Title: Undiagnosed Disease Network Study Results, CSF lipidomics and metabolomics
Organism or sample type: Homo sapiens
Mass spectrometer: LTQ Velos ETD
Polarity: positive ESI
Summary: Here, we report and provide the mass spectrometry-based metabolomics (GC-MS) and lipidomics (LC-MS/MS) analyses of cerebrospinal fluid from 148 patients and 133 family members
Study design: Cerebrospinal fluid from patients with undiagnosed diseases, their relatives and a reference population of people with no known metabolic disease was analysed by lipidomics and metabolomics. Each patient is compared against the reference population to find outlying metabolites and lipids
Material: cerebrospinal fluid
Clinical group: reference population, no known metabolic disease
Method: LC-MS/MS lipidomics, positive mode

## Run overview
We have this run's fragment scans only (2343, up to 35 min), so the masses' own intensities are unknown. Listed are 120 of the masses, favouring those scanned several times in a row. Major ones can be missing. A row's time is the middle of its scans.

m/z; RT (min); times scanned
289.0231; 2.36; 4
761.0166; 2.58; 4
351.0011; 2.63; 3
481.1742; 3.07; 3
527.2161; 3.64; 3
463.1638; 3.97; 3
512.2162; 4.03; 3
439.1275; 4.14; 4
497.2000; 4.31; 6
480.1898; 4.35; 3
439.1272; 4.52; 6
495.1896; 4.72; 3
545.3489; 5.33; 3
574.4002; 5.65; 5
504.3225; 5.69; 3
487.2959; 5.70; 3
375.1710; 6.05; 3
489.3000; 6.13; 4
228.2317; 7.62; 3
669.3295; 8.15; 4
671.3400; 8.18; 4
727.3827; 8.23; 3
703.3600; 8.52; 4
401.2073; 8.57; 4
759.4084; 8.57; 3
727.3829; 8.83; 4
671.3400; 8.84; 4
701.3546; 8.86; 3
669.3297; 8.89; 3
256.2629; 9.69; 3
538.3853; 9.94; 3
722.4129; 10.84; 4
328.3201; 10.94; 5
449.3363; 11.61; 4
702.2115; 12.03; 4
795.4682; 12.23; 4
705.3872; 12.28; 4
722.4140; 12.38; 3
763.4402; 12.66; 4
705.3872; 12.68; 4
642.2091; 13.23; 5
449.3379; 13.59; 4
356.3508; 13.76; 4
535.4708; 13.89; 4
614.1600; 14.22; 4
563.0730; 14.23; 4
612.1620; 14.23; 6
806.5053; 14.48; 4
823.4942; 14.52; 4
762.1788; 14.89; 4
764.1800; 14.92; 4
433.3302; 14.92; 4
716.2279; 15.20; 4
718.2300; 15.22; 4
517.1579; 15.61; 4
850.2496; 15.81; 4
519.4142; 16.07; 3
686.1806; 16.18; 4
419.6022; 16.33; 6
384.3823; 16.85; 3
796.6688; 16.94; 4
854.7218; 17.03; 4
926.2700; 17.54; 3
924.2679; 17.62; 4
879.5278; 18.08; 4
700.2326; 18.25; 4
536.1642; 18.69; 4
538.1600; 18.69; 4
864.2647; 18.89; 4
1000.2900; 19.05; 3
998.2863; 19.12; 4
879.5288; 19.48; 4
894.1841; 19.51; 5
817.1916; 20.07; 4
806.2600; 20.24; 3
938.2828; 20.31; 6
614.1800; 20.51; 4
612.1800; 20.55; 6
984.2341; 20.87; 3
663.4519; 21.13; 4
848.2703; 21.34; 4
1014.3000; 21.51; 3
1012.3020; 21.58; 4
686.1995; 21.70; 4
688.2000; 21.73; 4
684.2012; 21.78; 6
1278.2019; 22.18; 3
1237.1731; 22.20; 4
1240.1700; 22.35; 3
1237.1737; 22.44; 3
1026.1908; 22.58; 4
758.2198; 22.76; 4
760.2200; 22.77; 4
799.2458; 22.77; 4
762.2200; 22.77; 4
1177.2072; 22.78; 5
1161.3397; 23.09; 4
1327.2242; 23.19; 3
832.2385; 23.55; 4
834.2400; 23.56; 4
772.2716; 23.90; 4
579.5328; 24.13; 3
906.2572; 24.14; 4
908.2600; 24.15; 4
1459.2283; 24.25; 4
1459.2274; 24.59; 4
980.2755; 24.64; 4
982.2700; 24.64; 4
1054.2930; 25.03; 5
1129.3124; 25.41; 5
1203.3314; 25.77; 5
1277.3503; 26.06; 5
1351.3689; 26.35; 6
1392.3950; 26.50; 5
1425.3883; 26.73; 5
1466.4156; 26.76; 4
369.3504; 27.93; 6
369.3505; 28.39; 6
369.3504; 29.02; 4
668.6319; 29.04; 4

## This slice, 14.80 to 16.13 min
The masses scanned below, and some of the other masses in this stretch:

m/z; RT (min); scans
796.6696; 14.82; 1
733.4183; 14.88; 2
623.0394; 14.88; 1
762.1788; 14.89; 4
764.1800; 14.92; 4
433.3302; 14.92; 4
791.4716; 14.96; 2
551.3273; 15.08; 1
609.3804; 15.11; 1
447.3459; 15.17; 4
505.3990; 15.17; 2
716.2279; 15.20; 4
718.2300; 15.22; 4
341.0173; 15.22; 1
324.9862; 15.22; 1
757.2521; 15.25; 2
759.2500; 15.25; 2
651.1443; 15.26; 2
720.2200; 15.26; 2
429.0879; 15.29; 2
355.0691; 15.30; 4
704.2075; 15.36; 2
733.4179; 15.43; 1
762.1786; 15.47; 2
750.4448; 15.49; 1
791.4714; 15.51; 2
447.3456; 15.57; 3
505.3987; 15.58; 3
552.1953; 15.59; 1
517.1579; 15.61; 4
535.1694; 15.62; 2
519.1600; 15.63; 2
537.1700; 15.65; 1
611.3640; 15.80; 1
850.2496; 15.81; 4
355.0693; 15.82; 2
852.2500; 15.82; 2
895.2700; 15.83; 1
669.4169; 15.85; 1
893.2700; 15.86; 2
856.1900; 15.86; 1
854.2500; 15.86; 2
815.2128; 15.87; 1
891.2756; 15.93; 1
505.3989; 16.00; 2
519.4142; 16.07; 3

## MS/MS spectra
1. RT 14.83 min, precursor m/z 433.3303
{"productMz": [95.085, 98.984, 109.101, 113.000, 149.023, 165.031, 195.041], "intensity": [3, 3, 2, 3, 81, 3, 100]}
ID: Ion formula probably C27H45O4+.

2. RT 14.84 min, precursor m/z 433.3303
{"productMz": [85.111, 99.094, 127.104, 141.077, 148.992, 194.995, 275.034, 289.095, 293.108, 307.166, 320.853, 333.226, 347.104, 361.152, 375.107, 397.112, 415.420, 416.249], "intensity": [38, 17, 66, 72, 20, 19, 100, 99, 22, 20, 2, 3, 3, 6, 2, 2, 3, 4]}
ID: Composition C27H45O4+; not identified further. A better scan would help confirm this. Much of the strong signal is not assigned to this ion.

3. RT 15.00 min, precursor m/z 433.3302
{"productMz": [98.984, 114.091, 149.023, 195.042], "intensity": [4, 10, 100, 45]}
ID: Ion formula probably C27H45O4+. Class: Benzene and substituted derivatives.
Annotated peaks:
- 149.023 C8H5O3+

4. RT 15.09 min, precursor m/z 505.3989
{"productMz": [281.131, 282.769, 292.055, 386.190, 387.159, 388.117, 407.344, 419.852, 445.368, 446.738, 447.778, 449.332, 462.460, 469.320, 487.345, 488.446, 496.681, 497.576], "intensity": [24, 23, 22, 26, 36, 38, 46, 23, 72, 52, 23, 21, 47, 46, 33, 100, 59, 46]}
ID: Ion formula probably C30H53N2O4+. A better scan would help confirm this. Much of the strong signal is not assigned to this ion.

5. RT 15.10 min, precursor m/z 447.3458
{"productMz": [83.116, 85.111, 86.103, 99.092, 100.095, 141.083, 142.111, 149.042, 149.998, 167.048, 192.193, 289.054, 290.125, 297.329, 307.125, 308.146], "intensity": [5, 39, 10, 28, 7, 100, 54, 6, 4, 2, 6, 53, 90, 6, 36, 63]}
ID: Ion formula probably C28H47O4+. A better scan would help confirm this. Much of the strong signal is not assigned to this ion.

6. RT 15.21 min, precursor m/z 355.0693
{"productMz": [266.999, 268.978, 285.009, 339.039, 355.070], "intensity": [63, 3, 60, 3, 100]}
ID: Reads as siloxane background ion.

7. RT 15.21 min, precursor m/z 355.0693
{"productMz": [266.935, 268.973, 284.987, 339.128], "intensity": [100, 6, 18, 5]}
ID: Reads as inorganic or metal-containing ion.

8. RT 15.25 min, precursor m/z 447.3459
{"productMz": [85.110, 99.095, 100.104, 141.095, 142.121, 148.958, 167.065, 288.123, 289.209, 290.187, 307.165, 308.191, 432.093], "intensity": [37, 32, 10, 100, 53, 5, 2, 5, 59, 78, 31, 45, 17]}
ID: Ion formula probably C28H47O4+. A better scan would help confirm this. Much of the strong signal is not assigned to this ion.

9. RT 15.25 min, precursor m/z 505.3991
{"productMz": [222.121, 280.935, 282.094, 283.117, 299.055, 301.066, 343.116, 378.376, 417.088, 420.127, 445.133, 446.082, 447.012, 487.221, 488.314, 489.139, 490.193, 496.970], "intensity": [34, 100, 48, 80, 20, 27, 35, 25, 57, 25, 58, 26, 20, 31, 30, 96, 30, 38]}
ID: Ion formula probably C30H53N2O4+. A better scan would help confirm this. Much of the strong signal is not assigned to this ion.

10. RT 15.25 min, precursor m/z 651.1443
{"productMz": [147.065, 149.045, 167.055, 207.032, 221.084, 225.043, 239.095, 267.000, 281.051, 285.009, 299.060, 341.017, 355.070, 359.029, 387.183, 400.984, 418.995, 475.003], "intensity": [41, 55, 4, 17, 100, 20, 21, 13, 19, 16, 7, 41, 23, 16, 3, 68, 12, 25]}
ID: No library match. Formula: undetermined. Fragments with one fitting formula: 149.045 C5H9O5+, 147.065 C6H11O4+.

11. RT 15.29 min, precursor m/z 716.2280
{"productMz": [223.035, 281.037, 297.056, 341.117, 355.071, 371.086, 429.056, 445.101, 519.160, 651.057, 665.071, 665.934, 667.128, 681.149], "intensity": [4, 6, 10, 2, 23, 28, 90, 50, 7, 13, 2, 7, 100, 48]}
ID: Reads as siloxane background ion. A better scan would help confirm this.

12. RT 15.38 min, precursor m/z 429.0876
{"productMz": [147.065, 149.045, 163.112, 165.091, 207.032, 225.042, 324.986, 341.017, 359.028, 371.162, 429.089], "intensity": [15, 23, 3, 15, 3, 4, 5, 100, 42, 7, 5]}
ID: Reads as siloxane background ion.

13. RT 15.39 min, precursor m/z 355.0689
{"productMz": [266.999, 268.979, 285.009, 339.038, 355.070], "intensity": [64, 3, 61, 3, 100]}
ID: Reads as siloxane background ion.

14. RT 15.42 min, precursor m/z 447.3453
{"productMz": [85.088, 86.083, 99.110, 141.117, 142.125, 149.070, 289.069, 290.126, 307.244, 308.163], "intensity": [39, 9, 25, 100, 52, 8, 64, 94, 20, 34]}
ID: Composition C28H47O4+; not identified further. A better scan would help confirm this. Much of the strong signal is not assigned to this ion.

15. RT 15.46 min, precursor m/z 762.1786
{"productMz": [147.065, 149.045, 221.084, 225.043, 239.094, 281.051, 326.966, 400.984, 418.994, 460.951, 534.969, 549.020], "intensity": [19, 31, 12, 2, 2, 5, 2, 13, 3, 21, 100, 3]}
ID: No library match. Formula: undetermined. Fragments with one fitting formula: 149.045 C5H9O5+, 147.065 C6H11O4+.

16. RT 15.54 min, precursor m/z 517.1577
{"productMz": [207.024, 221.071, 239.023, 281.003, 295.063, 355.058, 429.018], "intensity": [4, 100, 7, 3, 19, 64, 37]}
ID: Reads as siloxane background ion. A better scan would help confirm this.

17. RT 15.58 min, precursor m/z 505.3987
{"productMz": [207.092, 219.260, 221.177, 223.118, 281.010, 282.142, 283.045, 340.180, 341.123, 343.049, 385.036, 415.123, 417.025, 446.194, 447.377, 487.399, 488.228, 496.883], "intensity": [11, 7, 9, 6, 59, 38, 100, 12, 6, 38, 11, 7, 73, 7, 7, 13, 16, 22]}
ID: Ion formula probably C30H53N2O4+. A better scan would help confirm this. Much of the strong signal is not assigned to this ion.

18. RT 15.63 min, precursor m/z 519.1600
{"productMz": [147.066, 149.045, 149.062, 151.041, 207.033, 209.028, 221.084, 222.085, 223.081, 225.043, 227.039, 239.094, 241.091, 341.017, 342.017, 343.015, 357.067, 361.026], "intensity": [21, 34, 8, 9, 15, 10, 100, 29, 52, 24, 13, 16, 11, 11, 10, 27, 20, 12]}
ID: Reads as siloxane background ion.

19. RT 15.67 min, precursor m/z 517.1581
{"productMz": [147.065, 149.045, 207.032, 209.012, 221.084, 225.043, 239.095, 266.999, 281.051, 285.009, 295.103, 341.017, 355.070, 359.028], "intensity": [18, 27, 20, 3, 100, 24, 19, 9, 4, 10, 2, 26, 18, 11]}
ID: Reads as siloxane background ion.

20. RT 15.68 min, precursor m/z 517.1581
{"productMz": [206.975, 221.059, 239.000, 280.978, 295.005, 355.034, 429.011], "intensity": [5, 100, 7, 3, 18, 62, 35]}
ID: Reads as siloxane background ion. A better scan would help confirm this.

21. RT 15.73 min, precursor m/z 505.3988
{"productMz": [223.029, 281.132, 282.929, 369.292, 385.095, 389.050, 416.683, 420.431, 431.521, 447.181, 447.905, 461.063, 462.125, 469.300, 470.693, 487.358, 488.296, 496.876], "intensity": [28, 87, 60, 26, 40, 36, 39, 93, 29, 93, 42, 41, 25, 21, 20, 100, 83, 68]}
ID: Ion formula probably C30H53N2O4+. A better scan would help confirm this. Much of the strong signal is not assigned to this ion.

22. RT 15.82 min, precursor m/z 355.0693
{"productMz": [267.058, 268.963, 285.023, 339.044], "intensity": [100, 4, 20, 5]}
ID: Reads as siloxane background ion. A better scan would help confirm this.

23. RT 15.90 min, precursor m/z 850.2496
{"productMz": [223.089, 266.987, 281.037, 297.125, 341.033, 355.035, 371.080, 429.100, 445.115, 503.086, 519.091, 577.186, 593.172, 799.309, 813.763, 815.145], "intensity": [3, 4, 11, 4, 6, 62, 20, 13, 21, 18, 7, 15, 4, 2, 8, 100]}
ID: Reads as siloxane background ion. A better scan would help confirm this.

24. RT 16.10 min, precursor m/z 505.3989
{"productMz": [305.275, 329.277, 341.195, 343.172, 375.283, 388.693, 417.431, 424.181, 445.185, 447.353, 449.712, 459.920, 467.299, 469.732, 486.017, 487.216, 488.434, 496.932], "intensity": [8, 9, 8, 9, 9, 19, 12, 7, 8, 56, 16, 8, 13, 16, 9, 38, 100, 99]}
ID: Ion formula probably C30H53N2O4+. A better scan would help confirm this. Much of the strong signal is not assigned to this ion.

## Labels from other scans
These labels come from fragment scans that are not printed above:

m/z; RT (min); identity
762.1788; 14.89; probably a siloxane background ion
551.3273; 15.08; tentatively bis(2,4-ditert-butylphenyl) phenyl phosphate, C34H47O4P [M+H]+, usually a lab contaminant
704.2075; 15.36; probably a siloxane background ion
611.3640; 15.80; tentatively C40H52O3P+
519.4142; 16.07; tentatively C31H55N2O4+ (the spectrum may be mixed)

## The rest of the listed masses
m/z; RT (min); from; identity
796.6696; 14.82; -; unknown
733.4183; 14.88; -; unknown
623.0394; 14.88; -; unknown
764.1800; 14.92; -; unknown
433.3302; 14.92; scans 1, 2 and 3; tentatively C27H45O4+
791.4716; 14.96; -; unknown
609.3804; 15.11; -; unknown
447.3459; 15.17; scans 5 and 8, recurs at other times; tentatively C28H47O4+ (the spectrum may be mixed) (perhaps background, or a peak's tail)
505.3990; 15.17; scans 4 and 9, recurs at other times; tentatively C30H53N2O4+ (the spectrum may be mixed) (perhaps background, or a peak's tail)
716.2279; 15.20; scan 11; probably a siloxane background ion
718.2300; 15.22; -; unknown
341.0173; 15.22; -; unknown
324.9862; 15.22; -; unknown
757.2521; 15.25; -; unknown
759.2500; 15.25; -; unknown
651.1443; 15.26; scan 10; unknown
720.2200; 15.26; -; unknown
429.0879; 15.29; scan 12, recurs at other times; probably a siloxane background ion (perhaps background, or a peak's tail)
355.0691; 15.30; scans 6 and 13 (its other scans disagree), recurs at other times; probably a siloxane background ion (perhaps background, or a peak's tail)
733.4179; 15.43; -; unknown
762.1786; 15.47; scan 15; unknown
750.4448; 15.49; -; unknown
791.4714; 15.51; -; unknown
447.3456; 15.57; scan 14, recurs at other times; probably C28H47O4+ (the spectrum may be mixed) (perhaps background, or a peak's tail)
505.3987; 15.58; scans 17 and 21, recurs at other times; tentatively C30H53N2O4+ (the spectrum may be mixed) (perhaps background, or a peak's tail)
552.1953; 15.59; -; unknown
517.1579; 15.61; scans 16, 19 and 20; probably a siloxane background ion
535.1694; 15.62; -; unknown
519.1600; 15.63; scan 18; probably a siloxane background ion
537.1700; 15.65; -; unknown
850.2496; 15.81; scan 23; probably a siloxane background ion
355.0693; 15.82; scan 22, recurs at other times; probably a siloxane background ion (perhaps background, or a peak's tail)
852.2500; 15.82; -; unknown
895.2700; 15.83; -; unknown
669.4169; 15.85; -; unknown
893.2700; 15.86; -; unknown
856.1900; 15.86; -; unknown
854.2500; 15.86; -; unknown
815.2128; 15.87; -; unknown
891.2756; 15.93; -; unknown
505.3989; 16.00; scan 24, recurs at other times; tentatively C30H53N2O4+ (the spectrum may be mixed) (perhaps background, or a peak's tail)